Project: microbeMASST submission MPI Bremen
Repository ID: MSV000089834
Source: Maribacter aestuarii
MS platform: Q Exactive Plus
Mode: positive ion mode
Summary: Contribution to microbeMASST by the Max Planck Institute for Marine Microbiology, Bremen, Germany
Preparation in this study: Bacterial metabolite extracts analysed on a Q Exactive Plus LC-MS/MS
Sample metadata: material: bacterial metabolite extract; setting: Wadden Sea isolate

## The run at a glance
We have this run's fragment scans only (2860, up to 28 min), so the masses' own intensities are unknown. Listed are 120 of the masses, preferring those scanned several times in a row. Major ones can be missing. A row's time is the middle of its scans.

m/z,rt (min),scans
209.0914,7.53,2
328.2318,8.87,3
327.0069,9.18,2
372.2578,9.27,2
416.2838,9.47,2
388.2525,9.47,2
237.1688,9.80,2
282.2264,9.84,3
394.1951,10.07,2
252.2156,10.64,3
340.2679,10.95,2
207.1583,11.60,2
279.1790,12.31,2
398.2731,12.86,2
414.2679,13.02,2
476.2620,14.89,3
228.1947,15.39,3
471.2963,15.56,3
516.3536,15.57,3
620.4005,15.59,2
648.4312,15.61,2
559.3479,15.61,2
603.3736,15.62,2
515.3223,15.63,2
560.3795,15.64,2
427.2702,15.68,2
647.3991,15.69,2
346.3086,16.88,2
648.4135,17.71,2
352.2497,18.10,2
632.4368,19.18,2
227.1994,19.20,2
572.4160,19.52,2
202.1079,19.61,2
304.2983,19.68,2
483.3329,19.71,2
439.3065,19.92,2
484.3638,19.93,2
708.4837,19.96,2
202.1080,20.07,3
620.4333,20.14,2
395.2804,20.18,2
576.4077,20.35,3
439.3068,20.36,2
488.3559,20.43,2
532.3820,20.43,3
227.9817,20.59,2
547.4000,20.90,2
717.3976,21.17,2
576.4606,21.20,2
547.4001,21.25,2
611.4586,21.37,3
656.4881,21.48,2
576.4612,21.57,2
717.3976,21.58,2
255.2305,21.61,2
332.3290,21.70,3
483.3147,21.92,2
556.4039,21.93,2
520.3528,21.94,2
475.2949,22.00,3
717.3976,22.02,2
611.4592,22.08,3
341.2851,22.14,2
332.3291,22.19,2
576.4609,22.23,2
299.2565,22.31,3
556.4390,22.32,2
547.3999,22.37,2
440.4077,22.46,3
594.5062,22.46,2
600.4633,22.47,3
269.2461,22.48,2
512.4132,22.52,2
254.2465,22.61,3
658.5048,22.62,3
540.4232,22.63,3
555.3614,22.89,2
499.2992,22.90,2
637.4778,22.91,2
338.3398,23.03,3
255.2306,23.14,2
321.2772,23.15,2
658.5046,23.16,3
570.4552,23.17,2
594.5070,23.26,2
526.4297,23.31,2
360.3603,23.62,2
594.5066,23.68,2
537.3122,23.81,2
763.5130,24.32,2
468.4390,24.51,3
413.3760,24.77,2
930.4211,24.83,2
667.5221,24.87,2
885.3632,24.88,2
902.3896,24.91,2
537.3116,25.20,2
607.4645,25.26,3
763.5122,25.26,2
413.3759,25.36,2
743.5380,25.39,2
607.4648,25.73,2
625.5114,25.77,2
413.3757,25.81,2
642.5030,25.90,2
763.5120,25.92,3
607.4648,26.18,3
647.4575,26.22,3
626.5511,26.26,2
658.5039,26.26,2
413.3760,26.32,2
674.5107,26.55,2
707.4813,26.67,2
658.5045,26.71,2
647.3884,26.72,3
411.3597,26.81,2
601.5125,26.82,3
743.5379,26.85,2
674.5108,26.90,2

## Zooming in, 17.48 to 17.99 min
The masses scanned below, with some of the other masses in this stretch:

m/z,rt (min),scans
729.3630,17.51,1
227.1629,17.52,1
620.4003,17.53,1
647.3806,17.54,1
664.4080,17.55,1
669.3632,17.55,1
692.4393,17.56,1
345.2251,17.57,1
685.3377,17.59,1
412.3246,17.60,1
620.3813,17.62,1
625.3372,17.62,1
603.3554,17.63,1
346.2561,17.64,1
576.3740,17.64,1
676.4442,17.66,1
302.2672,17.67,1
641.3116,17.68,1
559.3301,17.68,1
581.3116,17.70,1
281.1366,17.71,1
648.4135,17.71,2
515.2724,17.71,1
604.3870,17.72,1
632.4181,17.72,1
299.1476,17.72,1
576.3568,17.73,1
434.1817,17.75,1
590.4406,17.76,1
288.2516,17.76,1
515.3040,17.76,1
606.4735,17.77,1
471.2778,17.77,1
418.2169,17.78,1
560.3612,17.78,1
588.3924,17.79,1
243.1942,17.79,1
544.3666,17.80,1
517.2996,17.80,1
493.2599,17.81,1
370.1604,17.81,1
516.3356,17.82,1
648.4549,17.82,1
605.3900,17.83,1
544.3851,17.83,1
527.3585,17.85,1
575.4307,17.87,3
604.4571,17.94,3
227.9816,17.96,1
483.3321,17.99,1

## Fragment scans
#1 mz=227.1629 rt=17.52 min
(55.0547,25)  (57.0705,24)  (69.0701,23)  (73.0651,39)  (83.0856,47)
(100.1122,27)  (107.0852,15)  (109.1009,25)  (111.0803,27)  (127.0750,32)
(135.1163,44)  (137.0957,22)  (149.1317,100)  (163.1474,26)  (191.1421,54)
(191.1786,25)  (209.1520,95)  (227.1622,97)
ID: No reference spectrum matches. No formula scored well. Losses from the precursor: 2 H2O to 191.1421, CH2O2 + H2O to 163.1474. Fragments with one fitting formula: 163.1474 C12H19+, 137.0957 C9H13O+, 135.1163 C10H15+, 127.0750 C7H11O2+, 111.0803 C7H11O+, 109.1009 C8H13+, 107.0852 C8H11+, 83.0856 C6H11+, 73.0651 C4H9O+, 69.0701 C5H9+.

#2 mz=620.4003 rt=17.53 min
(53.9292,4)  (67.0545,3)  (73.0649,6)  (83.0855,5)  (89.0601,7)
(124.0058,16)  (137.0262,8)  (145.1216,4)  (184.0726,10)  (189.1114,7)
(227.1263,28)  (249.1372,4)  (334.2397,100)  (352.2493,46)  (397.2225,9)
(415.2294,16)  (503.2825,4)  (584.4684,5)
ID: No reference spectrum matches. No formula scored well. Fragments with one fitting formula: 89.0601 C4H9O2+, 73.0649 C4H9O+.

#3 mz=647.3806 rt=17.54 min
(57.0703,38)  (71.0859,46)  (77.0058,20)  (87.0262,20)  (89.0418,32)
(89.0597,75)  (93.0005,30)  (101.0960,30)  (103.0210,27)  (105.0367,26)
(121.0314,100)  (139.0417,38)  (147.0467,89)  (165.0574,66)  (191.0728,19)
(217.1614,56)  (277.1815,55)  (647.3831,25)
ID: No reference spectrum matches. No formula scored well. Fragments with one fitting formula: 101.0960 C6H13O+, 89.0597 C4H9O2+, 71.0859 C5H11+, 57.0703 C4H9+.

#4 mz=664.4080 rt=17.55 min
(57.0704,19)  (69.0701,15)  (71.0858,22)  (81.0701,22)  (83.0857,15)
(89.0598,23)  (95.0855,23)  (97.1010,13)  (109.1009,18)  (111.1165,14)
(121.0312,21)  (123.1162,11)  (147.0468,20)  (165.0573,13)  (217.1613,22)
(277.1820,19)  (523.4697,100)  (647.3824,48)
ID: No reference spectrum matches. No formula scored well. Fragments with one fitting formula: 111.1165 C8H15+, 109.1009 C8H13+, 97.1010 C7H13+, 95.0855 C7H11+, 89.0598 C4H9O2+, 83.0857 C6H11+, 81.0701 C6H9+, 71.0858 C5H11+, 69.0701 C5H9+, 57.0704 C4H9+.

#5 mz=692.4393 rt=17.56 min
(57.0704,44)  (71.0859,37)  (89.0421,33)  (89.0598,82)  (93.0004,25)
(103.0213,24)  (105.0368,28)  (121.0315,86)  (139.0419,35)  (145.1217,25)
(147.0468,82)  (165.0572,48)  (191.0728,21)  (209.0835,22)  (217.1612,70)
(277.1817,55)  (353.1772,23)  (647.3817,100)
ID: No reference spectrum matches. No formula scored well. Fragments with one fitting formula: 145.1217 C8H17O2+, 89.0598 C4H9O2+, 71.0859 C5H11+.

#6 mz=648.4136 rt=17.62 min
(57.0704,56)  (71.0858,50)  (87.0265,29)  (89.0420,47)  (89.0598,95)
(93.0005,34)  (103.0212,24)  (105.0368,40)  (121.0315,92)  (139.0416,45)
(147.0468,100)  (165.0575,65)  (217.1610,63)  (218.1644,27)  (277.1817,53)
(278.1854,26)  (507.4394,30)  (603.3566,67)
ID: Tentative composition C30H66NO9S2+.
Fragment ions: 277.1817 C20H23N+• | 217.1610 C12H25OS+ | 165.0575 C6H13O3S+ | 147.0468 C6H11O2S+ | 139.0416 C4H11O3S+ | 121.0315 C4H9O2S+ | 105.0368 C4H9OS+ | 103.0212 C4H7OS+ | 93.0005 C2H5O2S+ | 89.0598 C4H9O2+ | 89.0420 C4H9S+ | 87.0265 C4H7S+ | 71.0858 C5H11+ | 57.0704 C4H9+

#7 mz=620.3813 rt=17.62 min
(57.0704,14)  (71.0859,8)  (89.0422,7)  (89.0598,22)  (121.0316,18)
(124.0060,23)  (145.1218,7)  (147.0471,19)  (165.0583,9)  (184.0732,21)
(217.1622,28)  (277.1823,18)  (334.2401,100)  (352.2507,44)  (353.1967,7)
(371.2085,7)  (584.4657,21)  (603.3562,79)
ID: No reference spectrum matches. No formula scored well. Losses from the precursor: NH3 to 603.3562. Fragments with one fitting formula: 145.1218 C8H17O2+, 89.0598 C4H9O2+, 71.0859 C5H11+.

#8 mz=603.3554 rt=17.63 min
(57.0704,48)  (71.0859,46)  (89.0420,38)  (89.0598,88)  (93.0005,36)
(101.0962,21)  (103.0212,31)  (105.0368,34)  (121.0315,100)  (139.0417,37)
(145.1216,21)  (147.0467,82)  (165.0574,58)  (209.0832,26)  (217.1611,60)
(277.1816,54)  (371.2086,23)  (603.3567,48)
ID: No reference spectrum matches. No formula scored well. Fragments with one fitting formula: 145.1216 C8H17O2+, 101.0962 C6H13O+, 89.0598 C4H9O2+, 71.0859 C5H11+.

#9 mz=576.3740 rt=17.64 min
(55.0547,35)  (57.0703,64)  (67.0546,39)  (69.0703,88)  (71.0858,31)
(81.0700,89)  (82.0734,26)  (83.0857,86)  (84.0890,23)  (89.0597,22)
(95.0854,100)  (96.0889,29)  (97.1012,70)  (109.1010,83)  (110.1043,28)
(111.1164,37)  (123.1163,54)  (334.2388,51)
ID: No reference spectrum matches. No formula scored well. Fragments with one fitting formula: 111.1164 C8H15+, 109.1010 C8H13+, 97.1012 C7H13+, 95.0854 C7H11+, 89.0597 C4H9O2+, 83.0857 C6H11+, 81.0700 C6H9+, 71.0858 C5H11+, 69.0703 C5H9+, 67.0546 C5H7+, 57.0703 C4H9+, 55.0547 C4H7+.

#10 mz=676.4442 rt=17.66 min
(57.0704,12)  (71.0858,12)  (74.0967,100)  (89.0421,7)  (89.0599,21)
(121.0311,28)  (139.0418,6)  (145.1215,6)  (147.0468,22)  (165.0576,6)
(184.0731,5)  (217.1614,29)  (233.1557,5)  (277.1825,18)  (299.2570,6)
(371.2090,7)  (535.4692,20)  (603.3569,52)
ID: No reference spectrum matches. No formula scored well. Fragments with one fitting formula: 89.0599 C4H9O2+, 74.0967 C4H12N+, 71.0858 C5H11+, 57.0704 C4H9+.

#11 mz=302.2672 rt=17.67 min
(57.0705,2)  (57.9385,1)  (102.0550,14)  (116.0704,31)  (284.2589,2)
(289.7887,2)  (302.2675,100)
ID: [M+H]+ of C17H35NO3; probably CCCCCCCCCCCCCNC(C(=O)O)C(C)O or a near isomer.
Fragment ions: 302.2675 C17H36NO3+ precursor | 284.2589 C17H34NO2+ | 116.0704 C5H10NO2+ | 102.0550 C4H8NO2+ | 57.0705 C4H9+

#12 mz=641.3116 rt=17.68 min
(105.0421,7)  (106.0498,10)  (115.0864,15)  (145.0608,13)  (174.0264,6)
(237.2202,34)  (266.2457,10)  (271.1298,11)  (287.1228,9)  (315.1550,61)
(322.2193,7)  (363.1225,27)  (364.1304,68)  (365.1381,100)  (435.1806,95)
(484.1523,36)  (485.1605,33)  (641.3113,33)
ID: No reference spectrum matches. No formula scored well. Fragments with one fitting formula: 145.0608 C5H9N2O3+, 115.0864 C5H11N2O+, 106.0498 C3H8NO3+.

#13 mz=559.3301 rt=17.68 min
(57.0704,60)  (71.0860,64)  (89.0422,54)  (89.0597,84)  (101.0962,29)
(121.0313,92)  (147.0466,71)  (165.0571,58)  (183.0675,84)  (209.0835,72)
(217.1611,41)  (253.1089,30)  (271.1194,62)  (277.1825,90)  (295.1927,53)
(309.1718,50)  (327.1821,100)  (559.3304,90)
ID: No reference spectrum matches. No formula scored well. Fragments with one fitting formula: 101.0962 C6H13O+, 89.0597 C4H9O2+.

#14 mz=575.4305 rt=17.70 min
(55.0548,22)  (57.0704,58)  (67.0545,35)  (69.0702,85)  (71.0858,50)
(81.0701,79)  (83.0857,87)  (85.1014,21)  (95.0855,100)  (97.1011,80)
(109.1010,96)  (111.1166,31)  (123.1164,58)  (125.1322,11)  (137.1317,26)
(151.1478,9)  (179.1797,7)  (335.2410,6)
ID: Tentative composition C32H63O6S+. Another ion of the same compound would help confirm this.
Fragment ions: 179.1797 C13H23+ | 151.1478 C11H19+ | 137.1317 C10H17+ | 125.1322 C9H17+ | 111.1166 C8H15+ | 109.1010 C8H13+ | 97.1011 C7H13+ | 95.0855 C7H11+ | 85.1014 C6H13+ | 83.0857 C6H11+ | 81.0701 C6H9+ | 71.0858 C5H11+ | 69.0702 C5H9+ | 67.0545 C5H7+ | 57.0704 C4H9+ | 55.0548 C4H7+

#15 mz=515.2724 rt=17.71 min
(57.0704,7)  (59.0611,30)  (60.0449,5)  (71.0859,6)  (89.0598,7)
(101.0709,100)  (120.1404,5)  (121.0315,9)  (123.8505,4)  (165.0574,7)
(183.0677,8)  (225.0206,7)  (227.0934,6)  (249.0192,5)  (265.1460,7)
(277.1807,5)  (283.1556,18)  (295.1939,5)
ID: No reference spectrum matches. No formula scored well. Fragments with one fitting formula: 101.0709 C4H9N2O+, 89.0598 C4H9O2+, 71.0859 C5H11+.

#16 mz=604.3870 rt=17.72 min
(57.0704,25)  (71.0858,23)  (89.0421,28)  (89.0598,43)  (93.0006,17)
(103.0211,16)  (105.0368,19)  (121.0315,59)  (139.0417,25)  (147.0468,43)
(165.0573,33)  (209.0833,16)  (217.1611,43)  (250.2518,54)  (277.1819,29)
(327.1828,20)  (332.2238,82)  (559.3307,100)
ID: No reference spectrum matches. No formula scored well. Losses from the precursor: C2H7N to 559.3307. Fragments with one fitting formula: 89.0598 C4H9O2+, 71.0858 C5H11+.

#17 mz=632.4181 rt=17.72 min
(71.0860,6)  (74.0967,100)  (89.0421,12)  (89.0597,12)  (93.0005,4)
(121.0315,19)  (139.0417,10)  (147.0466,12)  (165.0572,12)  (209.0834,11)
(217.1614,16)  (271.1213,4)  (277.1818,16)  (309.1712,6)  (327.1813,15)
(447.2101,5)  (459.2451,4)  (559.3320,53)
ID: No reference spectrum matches. No formula scored well. Fragments with one fitting formula: 89.0597 C4H9O2+, 74.0967 C4H12N+, 71.0860 C5H11+.

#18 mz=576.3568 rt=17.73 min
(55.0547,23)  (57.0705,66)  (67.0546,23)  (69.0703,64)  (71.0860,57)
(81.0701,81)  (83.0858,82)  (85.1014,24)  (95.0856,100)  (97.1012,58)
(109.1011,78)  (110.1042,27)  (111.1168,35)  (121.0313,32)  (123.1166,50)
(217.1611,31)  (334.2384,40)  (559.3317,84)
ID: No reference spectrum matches. No formula scored well. Losses from the precursor: NH3 to 559.3317. Fragments with one fitting formula: 111.1168 C8H15+, 109.1011 C8H13+, 97.1012 C7H13+, 95.0856 C7H11+, 85.1014 C6H13+, 83.0858 C6H11+, 81.0701 C6H9+, 69.0703 C5H9+, 67.0546 C5H7+.

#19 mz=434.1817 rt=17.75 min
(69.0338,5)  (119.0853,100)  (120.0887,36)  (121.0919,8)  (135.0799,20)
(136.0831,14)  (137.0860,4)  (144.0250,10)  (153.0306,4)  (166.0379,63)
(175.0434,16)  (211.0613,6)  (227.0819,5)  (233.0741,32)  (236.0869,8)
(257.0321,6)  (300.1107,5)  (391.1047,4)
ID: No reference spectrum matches. No formula scored well. Fragments with one fitting formula: 135.0799 C9H11O+, 119.0853 C9H11+.

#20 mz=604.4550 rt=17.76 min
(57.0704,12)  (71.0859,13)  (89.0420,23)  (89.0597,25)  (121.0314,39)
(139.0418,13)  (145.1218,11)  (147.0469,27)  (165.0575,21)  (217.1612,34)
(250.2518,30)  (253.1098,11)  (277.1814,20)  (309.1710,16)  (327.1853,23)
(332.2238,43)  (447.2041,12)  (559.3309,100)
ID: Tentative composition C33H66NO6S+. This scan alone may not settle the call.
Fragment ions: 327.1853 C17H29NO3S+• | 253.1098 C10H21O5S+ | 250.2518 C17H32N+ | 217.1612 C12H25OS+ | 165.0575 C6H13O3S+ | 147.0469 C6H11O2S+ | 145.1218 C8H17O2+ | 139.0418 C4H11O3S+ | 121.0314 C4H9O2S+ | 89.0420 C4H9S+ | 71.0859 C5H11+ | 57.0704 C4H9+
Candidates for C33H65NO6S [M+H]+, with the chance of each: CC(C)CCCCCCCCCC=CC(O)C(CS(=O)(=O)O)NC(=O)C(O)CCCCCCCCCCCC(C)C (in silico): 14% | CCCCCCCCCCCCC=CC(O)C(CS(=O)(=O)O)NC(=O)C(O)CCCCCCCCCCCCCC: 5% | none of these: 81%

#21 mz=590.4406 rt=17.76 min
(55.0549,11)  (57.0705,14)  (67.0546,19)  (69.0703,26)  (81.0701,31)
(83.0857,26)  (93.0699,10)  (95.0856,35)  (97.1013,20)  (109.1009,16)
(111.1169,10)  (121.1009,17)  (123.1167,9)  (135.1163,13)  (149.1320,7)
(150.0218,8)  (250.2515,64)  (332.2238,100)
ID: Tentative composition C32H64NO6S+.
Fragment ions: 150.0218 C4H8NO3S+ | 149.1320 C11H17+ | 135.1163 C10H15+ | 121.1009 C9H13+ | 111.1169 C8H15+ | 109.1009 C8H13+ | 97.1013 C7H13+ | 95.0856 C7H11+ | 93.0699 C7H9+ | 83.0857 C6H11+ | 81.0701 C6H9+ | 69.0703 C5H9+ | 67.0546 C5H7+ | 57.0705 C4H9+ | 55.0549 C4H7+

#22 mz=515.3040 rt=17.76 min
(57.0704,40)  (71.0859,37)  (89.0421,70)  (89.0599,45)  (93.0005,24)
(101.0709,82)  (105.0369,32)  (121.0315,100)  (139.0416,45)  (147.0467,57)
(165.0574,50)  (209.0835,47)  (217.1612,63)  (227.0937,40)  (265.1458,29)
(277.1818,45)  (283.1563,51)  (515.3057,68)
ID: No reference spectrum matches. No formula scored well. Fragments with one fitting formula: 101.0709 C4H9N2O+, 89.0599 C4H9O2+, 71.0859 C5H11+.

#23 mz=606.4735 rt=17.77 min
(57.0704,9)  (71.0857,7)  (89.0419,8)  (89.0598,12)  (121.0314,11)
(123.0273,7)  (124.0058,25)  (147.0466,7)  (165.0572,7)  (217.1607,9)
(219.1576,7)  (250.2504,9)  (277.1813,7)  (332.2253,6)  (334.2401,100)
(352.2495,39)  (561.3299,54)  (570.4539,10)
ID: Tentative composition C33H68NO6S+.
Fragment ions: 570.4539 C33H64NO4S+ | 334.2401 C17H36NO3S+ | 332.2253 C17H34NO3S+ | 165.0572 C6H13O3S+ | 147.0466 C6H11O2S+ | 124.0058 C2H6NO3S+ | 121.0314 C4H9O2S+ | 89.0419 C4H9S+ | 71.0857 C5H11+ | 57.0704 C4H9+

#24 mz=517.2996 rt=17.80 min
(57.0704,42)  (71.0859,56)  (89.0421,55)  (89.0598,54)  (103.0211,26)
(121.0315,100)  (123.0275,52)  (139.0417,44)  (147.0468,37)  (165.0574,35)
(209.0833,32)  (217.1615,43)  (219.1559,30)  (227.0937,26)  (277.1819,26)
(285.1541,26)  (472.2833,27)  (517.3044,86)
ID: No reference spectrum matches. No formula scored well. Fragments with one fitting formula: 89.0598 C4H9O2+, 71.0859 C5H11+.

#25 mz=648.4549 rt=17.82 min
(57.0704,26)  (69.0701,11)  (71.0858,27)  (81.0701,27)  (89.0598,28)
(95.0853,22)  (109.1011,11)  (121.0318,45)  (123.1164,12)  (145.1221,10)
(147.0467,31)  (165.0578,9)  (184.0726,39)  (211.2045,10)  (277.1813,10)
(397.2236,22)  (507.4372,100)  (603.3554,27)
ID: The ion is C34H67NO8P+.

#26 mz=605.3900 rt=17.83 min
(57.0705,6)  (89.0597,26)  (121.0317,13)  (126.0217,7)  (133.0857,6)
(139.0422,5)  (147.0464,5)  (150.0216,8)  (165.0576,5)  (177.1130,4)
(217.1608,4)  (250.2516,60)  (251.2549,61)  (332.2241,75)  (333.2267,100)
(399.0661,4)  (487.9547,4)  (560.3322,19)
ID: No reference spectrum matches. No formula scored well. Fragments with one fitting formula: 133.0857 C6H13O3+, 89.0597 C4H9O2+.

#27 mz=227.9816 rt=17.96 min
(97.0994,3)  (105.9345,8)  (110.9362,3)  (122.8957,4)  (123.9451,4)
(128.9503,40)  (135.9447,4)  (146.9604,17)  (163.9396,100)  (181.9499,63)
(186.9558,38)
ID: Likely inorganic or metal-containing ion.

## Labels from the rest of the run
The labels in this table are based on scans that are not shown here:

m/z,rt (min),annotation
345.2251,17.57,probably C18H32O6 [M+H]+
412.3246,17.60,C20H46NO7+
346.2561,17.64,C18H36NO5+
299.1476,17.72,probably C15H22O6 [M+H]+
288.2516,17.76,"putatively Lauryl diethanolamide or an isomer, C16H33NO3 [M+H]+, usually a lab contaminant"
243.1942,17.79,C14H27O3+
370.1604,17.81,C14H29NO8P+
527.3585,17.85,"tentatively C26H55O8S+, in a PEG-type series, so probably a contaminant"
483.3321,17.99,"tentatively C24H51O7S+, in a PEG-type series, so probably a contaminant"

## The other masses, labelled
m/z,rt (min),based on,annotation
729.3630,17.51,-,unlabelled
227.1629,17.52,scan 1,unlabelled
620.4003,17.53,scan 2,unlabelled
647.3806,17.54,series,"probably an ethoxylated polymer, one of a series with steps of C2H4O"
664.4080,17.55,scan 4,unlabelled
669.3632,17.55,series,"probably an ethoxylated polymer, one of a series with steps of C2H4O"
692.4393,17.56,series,"probably an ethoxylated polymer, one of a series with steps of C2H4O"
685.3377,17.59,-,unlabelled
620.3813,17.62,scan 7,unlabelled
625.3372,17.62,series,"probably an ethoxylated polymer, one of a series with steps of C2H4O"
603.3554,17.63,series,"probably an ethoxylated polymer, one of a series with steps of C2H4O"
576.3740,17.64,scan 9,unlabelled
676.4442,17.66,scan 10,unlabelled
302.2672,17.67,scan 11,"likely CCCCCCCCCCCCCNC(C(=O)O)C(C)O or an isomer, C17H35NO3 [M+H]+"
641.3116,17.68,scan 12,unlabelled
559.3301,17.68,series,"probably an ethoxylated polymer, one of a series with steps of C2H4O"
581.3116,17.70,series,"probably an ethoxylated polymer, one of a series with steps of C2H4O"
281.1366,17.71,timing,probably [M+H-H2O]+ of the molecule that gives 299.1476 (C15H22O6)
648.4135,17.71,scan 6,"tentatively C30H66NO9S2+, in a PEG-type series, so probably a contaminant"
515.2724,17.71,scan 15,unlabelled
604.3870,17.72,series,"probably an ethoxylated polymer, one of a series with steps of C2H4O"
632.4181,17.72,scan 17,unlabelled
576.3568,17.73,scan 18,unlabelled
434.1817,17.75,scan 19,unlabelled
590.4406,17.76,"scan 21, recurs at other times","tentatively C32H64NO6S+ (perhaps background, or a peak's tail)"
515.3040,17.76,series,"probably an ethoxylated polymer, one of a series with steps of C2H4O"
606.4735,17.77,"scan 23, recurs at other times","tentatively C33H68NO6S+ (perhaps background, or a peak's tail)"
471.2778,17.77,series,"probably an ethoxylated polymer, one of a series with steps of C2H4O"
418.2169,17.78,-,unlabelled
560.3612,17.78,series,"probably an ethoxylated polymer, one of a series with steps of C2H4O"
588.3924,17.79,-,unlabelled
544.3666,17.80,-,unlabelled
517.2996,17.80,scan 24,unlabelled
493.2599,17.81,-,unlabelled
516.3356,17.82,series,"probably an ethoxylated polymer, one of a series with steps of C2H4O"
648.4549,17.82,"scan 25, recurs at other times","probably C34H67NO8P+ (perhaps background, or a peak's tail)"
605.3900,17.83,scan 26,unlabelled
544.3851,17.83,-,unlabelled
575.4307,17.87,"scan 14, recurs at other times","tentatively C32H63O6S+ (perhaps background, or a peak's tail)"
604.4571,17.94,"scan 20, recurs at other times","tentatively C33H66NO6S+ (perhaps background, or a peak's tail)"
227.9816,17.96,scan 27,probably an inorganic or metal-containing ion

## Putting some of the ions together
- At 17.72 min, 2 masses probably come from one molecule, C15H22O6: 299.1476 [M+H]+ and 281.1366 [M+H-H2O]+.